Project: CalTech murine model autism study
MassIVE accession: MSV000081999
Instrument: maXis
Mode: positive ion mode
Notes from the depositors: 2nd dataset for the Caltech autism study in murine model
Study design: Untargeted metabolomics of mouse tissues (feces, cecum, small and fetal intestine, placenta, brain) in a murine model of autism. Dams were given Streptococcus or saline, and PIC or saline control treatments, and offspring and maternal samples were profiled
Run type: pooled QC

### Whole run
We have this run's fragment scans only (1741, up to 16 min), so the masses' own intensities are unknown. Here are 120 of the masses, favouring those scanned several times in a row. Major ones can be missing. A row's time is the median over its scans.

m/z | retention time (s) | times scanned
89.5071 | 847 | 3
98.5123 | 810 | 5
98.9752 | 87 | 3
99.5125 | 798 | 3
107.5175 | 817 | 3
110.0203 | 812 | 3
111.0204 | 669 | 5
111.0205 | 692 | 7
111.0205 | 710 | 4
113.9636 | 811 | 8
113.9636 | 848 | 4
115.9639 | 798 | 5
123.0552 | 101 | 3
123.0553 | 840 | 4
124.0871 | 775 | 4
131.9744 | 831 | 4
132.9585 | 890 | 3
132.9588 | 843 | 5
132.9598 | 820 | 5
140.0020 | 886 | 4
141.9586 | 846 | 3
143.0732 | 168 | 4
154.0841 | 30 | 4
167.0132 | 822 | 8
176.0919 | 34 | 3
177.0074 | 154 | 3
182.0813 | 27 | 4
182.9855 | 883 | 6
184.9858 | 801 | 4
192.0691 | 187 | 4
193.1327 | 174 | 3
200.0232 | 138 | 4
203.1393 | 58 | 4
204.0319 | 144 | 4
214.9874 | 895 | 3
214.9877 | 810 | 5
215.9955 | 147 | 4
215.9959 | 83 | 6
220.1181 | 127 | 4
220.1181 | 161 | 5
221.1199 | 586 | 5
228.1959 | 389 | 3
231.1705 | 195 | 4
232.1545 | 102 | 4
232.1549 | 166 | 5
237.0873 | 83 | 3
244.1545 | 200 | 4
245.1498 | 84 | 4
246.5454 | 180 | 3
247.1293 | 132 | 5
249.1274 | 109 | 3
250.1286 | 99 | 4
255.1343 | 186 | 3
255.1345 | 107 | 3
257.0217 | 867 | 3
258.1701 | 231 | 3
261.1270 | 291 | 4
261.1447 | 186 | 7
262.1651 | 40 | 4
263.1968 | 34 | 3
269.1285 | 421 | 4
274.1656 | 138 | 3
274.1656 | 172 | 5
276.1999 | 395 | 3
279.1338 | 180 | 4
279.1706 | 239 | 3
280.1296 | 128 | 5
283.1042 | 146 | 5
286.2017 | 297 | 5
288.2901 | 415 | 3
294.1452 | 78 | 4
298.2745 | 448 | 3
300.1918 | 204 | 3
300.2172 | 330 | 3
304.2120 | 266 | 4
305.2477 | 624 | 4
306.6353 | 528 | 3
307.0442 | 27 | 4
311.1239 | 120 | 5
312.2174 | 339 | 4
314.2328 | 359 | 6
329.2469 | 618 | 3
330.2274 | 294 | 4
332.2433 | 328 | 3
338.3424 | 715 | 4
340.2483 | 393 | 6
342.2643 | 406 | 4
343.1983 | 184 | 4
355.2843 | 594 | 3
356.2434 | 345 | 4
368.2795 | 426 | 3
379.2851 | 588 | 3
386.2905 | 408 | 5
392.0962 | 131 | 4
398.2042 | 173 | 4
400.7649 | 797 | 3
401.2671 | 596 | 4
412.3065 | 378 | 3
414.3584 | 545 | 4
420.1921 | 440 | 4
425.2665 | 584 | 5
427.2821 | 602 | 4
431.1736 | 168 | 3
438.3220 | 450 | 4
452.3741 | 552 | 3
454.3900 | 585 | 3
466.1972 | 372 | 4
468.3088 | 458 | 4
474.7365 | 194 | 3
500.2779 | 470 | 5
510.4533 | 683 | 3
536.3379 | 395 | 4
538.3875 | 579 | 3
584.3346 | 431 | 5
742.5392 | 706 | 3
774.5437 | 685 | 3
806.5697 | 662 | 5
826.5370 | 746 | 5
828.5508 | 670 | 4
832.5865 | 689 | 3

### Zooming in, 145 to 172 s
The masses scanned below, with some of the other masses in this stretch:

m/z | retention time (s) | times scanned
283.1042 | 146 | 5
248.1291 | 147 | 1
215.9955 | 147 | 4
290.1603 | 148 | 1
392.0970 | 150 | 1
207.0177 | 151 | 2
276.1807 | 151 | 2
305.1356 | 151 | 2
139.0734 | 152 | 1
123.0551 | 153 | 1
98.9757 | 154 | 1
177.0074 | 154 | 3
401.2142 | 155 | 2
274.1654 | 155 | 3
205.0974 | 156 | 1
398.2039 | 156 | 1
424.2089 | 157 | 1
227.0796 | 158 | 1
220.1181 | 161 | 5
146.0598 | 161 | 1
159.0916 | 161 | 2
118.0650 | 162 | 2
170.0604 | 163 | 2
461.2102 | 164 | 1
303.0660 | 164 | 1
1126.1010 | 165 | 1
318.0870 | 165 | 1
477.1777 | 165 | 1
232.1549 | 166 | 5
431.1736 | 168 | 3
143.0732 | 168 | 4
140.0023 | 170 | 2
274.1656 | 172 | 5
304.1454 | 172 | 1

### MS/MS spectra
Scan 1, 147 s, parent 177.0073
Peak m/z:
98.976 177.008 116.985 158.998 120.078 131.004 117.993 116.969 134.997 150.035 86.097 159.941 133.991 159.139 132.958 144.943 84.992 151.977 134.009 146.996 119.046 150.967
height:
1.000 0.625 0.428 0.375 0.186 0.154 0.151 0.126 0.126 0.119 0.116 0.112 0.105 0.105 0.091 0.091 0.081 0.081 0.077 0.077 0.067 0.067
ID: Reads as inorganic or metal-containing ion. A better scan would help confirm this. (p = 0.78)

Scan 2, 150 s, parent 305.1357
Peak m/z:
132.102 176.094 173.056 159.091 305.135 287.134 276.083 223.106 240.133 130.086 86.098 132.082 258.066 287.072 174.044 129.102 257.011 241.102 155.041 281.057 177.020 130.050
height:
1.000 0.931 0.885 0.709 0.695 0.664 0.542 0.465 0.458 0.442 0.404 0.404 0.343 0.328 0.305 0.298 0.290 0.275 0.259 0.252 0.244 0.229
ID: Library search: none. Formula: undetermined. Losses from the precursor: C6H8O6 to 129.102. Fragments with one fitting formula: 173.056 C6H9N2O4+, 132.102 C6H14NO2+, 130.086 C6H12NO2+, 130.050 C5H8NO3+, 129.102 C6H13N2O+.

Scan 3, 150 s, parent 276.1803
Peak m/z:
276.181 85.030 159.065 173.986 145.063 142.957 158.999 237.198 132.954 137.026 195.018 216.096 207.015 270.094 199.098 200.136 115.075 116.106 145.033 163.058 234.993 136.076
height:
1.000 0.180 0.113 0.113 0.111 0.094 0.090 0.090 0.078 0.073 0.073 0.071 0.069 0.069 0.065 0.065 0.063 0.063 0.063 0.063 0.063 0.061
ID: Tentative composition C13H26NO5+. This spectrum alone may not be enough to confirm it.

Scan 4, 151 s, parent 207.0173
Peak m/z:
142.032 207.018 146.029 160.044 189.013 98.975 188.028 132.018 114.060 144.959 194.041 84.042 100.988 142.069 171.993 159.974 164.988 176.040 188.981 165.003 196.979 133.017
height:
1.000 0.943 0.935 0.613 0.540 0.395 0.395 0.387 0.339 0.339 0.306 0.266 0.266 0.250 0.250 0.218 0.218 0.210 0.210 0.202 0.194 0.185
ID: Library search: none. Formula: undetermined. Losses from the precursor: C2H2O3 to 133.017.

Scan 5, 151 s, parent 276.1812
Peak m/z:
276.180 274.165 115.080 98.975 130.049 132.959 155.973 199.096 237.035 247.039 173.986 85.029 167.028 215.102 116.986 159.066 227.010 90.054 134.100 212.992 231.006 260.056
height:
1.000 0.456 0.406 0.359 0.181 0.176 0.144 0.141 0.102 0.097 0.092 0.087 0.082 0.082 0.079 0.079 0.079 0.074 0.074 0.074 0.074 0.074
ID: Tentative composition C13H26NO5+.

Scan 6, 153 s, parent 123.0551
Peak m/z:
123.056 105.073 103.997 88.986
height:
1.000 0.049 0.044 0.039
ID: Tentative composition C6H7N2O+.

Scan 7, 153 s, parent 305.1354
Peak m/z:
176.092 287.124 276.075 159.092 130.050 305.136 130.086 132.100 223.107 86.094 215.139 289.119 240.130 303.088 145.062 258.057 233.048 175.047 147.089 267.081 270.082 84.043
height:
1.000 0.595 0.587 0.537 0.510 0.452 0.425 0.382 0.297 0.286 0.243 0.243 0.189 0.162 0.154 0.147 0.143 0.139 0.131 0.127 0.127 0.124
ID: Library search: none. Formula: undetermined. Losses from the precursor: H2O to 287.124, C5H7NO3 to 176.092. Fragments with one fitting formula: 130.050 C5H8NO3+.

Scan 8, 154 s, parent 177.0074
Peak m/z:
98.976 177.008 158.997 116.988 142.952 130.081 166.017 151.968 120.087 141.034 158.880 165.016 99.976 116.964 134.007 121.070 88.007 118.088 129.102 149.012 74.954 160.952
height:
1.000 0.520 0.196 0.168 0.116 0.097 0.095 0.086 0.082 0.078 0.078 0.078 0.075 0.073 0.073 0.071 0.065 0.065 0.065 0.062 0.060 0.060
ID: Reads as inorganic or metal-containing ion. A better scan would help confirm this. (p = 0.78)

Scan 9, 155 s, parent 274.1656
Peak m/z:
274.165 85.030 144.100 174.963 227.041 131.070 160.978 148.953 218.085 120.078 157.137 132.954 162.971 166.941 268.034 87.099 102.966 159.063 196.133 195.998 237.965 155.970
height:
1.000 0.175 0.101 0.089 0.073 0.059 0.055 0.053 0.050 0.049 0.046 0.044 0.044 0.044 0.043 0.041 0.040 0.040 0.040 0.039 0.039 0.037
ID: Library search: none. Formula: undetermined. Fragments with one fitting formula: 131.070 C6H11O3+.

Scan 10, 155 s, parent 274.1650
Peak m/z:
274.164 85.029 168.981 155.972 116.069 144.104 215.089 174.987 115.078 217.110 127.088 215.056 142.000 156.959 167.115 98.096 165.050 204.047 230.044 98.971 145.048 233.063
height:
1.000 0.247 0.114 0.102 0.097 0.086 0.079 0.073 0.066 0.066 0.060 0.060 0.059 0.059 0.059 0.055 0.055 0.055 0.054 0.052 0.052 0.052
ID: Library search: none. Formula: undetermined. Fragments with one fitting formula: 98.096 C6H12N+.

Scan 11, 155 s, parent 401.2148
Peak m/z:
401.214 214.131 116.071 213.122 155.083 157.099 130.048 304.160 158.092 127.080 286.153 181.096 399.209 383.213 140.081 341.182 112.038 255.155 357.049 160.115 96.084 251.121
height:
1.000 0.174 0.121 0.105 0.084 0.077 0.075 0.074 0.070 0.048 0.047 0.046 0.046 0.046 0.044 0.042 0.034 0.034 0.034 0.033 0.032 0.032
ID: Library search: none. Formula: undetermined. Fragments with one fitting formula: 158.092 C6H12N3O2+, 140.081 C6H10N3O+, 116.071 C5H10NO2+.

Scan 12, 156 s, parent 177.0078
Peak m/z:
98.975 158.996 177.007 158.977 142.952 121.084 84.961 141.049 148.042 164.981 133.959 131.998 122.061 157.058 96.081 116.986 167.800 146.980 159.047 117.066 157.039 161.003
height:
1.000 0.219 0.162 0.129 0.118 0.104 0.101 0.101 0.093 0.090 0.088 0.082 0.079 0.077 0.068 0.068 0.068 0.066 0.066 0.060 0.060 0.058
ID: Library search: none. Formula: undetermined.

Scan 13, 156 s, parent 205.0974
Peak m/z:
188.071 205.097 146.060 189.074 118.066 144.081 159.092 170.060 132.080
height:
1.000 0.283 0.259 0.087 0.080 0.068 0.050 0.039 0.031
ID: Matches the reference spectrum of Tryptophan. Formula C11H12N2O2, ion [M+H]+, structure NC(Cc1c[nH]c2ccccc12)C(=O)O. The spectrum does not separate it from O=C(O)CNCc1c[nH]c2ccccc12. (Organoheterocyclic compounds > Indoles and derivatives).
Annotated peaks:
118.066 C8H8N+ (C3H5NO2 lost)
132.080 C9H10N+ (C2H3NO2 lost)
144.081 C10H10N+ (CH3NO2 lost)
146.060 C9H8NO+ (C2H5NO lost)
159.092 C10H11N2+ (CH2O2 lost)
170.060 C11H8NO+ (H2O + NH3 lost)
188.071 C11H10NO2+ (NH3 lost)
205.097 C11H13N2O2+ (precursor)

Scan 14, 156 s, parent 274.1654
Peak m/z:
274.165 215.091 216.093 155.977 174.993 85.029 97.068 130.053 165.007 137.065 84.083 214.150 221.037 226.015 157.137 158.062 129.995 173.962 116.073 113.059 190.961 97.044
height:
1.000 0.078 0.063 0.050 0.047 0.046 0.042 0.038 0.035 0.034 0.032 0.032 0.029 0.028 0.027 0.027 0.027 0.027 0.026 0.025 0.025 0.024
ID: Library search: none. Formula: undetermined. Losses from the precursor: C3H9N to 215.091. Fragments with one fitting formula: 85.029 C4H5O2+.

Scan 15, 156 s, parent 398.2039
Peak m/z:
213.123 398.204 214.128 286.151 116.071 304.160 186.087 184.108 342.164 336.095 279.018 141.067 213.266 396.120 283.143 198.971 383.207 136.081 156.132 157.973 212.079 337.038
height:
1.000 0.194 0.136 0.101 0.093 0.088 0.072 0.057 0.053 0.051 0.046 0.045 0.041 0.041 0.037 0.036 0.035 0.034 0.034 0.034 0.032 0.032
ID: Tentative composition C17H28N5O6+. (p = 0.60).
Annotated peaks:
116.071 C5H10NO2+
184.108 C8H14N3O2+
186.087 C7H12N3O3+
213.123 C10H17N2O3+
286.151 C11H20N5O4+
398.204 C17H28N5O6+ (precursor)
Ranked candidates for C17H27N5O6 [M+H]+:
CC(NC(=O)C(N)CC(N)=O)C(=O)N1CCCC1C(=O)N1CCCC1C(=O)O (in silico) 5%
NCC(=O)NC(CCC(N)=O)C(=O)N1CCCC1C(=O)N1CCCC1C(=O)O (in silico) 4%
NC(=O)CCC(N)C(=O)NCC(=O)N1CCCC1C(=O)N1CCCC1C(=O)O (in silico) 3%
something else 88%

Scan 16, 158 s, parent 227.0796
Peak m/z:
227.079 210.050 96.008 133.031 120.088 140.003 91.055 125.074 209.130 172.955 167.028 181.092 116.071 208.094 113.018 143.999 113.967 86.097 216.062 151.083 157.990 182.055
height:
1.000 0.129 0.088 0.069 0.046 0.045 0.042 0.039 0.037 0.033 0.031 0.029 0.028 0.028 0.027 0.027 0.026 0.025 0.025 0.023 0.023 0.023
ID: Elutes with scan 13, and the two masses fit one molecule, C11H12N2O2, as [M+H]+ there and [M+Na]+ here. So this ion is probably C11H12N2NaO2+.

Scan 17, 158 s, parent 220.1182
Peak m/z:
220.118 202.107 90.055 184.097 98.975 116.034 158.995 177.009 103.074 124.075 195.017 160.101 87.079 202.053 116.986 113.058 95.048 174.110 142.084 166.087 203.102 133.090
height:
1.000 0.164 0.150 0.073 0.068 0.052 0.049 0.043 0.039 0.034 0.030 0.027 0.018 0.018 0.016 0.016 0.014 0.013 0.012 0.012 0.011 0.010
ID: Tentatively pantothenic acid, CC(C)(CO)C(O)C(=O)NCCC(=O)O (C9H17NO5, [M+H]+). A better scan would help confirm this. (p = 0.52).
Annotated peaks:
90.055 C3H8NO2+
116.034 C4H6NO3+
166.087 C9H12NO2+ (3 H2O lost)
184.097 C9H14NO3+ (2 H2O lost)
202.107 C9H16NO4+ (H2O lost)
220.118 C9H18NO5+ (precursor)
Ranked candidates for C9H17NO5 [M+H]+:
pantothenic acid, CC(C)(CO)C(O)C(=O)NCCC(=O)O 52%
something else 48%

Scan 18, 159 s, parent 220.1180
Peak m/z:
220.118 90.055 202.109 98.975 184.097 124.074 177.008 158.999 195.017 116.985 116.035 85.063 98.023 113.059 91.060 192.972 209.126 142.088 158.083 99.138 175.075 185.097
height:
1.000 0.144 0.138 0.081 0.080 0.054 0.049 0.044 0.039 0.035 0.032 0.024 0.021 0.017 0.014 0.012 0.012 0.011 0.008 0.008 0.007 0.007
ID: Tentatively pantothenic acid, CC(C)(CO)C(O)C(=O)NCCC(=O)O (C9H17NO5, [M+H]+).

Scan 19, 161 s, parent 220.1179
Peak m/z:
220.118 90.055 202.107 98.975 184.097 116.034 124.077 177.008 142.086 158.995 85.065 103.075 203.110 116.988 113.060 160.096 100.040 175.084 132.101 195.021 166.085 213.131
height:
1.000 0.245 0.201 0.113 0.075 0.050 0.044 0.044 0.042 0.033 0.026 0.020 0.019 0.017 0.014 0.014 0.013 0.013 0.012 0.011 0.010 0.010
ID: Likely pantothenic acid, CC(C)(CO)C(O)C(=O)NCCC(=O)O (C9H17NO5, [M+H]+). (p = 0.88).
Annotated peaks:
85.065 C5H9O+
90.055 C3H8NO2+
100.040 C4H6NO2+
103.075 C5H11O2+ (*C(O)C(C)(C)CO)
113.060 C6H9O2+
116.034 C4H6NO3+ (*C(=O)NCCC(=O)O)
124.077 C7H10NO+
132.101 C6H14NO2+ (C3H4O3 lost)
142.086 C7H12NO2+ (C2H6O3 lost)
184.097 C9H14NO3+ (2 H2O lost)
202.107 C9H16NO4+ (H2O lost)
220.118 C9H18NO5+ (precursor)
Ranked candidates for C9H17NO5 [M+H]+:
pantothenic acid, CC(C)(CO)C(O)C(=O)NCCC(=O)O 88%
something else 12%

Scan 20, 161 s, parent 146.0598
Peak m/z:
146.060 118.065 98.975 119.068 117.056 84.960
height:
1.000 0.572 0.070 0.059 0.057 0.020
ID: Tentative composition C9H8NO+. A better scan would help confirm this. (p = 0.84).
Annotated peaks:
118.065 C8H8N+ (CO lost)
146.060 C9H8NO+ (precursor)

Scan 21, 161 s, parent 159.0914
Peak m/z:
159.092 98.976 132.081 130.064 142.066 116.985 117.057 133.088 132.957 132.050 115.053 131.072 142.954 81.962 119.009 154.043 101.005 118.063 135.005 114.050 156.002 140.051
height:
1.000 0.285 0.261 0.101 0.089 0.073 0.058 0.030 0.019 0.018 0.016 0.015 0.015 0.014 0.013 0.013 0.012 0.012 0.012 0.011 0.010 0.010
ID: Tentative composition C10H11N2+. This spectrum alone may not be enough to confirm it. (p = 0.79).
Annotated peaks:
117.057 C8H7N+•
130.064 C9H8N+ (CH3N lost)
132.081 C9H10N+ (HCN lost)
142.066 C10H8N+ (NH3 lost)
159.092 C10H11N2+ (precursor)
Ranked candidates for C10H10N2 [M+H]+:
1,2,3,4-tetrahydropyrrolo[2,3-b]indole, c1ccc2c3c([nH]c2c1)NCC3 14%
something else 86%

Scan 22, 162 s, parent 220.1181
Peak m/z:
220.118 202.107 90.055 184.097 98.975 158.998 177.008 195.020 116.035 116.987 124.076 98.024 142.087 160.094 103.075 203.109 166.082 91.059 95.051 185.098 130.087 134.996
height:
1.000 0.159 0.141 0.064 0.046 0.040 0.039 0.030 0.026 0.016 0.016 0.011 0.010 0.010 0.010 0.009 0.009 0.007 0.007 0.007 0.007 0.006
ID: Likely pantothenic acid, CC(C)(CO)C(O)C(=O)NCCC(=O)O (C9H17NO5, [M+H]+). (p = 0.89). Likely class: Organooxygen compounds.
Annotated peaks:
90.055 C3H8NO2+
98.024 C4H4NO2+
103.075 C5H11O2+ (*C(O)C(C)(C)CO)
116.035 C4H6NO3+ (*C(=O)NCCC(=O)O)
124.076 C7H10NO+
130.087 C6H12NO2+ (C3H6O3 lost)
142.087 C7H12NO2+ (C2H6O3 lost)
184.097 C9H14NO3+ (2 H2O lost)
202.107 C9H16NO4+ (H2O lost)
220.118 C9H18NO5+ (precursor)
Ranked candidates for C9H17NO5 [M+H]+:
pantothenic acid, CC(C)(CO)C(O)C(=O)NCCC(=O)O 89%
something else 11%

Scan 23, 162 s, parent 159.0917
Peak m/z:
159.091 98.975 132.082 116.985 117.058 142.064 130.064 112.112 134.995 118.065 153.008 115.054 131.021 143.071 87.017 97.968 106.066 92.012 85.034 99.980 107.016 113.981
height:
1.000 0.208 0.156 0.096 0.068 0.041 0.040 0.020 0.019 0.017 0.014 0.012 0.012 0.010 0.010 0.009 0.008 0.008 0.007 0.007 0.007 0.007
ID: Tentative composition C10H11N2+.

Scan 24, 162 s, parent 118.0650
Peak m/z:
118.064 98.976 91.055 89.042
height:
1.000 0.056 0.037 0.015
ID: Tentative composition C8H8N+.

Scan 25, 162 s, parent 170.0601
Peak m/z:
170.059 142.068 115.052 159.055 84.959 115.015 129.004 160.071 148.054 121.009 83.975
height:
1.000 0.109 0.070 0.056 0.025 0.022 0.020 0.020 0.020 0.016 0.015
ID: Tentative composition C11H8NO+.

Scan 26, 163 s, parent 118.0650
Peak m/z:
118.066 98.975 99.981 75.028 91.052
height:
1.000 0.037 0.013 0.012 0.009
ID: Tentative composition C8H8N+.

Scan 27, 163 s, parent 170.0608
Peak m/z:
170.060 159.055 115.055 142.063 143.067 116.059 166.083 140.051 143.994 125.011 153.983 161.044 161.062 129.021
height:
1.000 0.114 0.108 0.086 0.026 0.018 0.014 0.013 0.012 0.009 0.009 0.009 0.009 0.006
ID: Tentative composition C11H8NO+.

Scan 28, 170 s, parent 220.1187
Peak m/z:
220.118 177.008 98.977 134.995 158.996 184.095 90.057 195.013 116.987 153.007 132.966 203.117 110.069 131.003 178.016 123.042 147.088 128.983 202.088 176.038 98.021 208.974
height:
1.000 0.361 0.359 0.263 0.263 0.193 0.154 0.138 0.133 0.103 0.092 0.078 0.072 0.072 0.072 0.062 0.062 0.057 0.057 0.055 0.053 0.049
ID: The ion is C9H18NO5+. A better scan would help confirm this. Much of the strong signal is not assigned to this ion.

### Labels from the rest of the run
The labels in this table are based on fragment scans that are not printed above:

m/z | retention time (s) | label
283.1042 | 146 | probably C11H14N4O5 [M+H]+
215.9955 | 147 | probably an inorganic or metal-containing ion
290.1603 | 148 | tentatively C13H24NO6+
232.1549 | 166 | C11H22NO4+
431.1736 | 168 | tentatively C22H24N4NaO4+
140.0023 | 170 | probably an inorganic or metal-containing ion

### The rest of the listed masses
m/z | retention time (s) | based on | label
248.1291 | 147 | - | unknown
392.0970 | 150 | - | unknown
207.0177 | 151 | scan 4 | unknown
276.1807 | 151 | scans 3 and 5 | tentatively C13H26NO5+
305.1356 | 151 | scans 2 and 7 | unknown
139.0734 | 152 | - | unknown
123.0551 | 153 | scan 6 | tentatively C6H7N2O+
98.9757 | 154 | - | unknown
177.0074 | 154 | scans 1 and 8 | probably an inorganic or metal-containing ion
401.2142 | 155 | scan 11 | unknown
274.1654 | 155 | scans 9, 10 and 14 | unknown
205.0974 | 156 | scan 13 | putatively Tryptophan or an isomer, C11H12N2O2 [M+H]+
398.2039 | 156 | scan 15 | tentatively C17H28N5O6+
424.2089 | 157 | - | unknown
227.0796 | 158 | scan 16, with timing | probably [M+Na]+ of the molecule that gives 205.0974 (putatively Tryptophan or an isomer)
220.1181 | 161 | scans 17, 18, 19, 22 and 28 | likely pantothenic acid, C9H17NO5 [M+H]+
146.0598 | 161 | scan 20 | tentatively C9H8NO+
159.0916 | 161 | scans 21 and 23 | tentatively C10H11N2+
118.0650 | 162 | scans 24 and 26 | tentatively C8H8N+
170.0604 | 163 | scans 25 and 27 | tentatively C11H8NO+
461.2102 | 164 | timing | probably [2M+Na]+ of the molecule that gives 220.1181 (likely pantothenic acid)
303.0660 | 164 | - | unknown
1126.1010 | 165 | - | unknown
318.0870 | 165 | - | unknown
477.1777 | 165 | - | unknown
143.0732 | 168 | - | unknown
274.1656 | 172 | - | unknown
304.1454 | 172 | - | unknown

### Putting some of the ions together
- At 156 s, 2 masses probably come from one molecule, putatively Tryptophan or an isomer (C11H12N2O2): 205.0974 [M+H]+ and 227.0796 [M+Na]+.
- At 161 s, 2 masses probably come from one molecule, likely pantothenic acid (C9H17NO5): 220.1181 [M+H]+ and 461.2102 [2M+Na]+.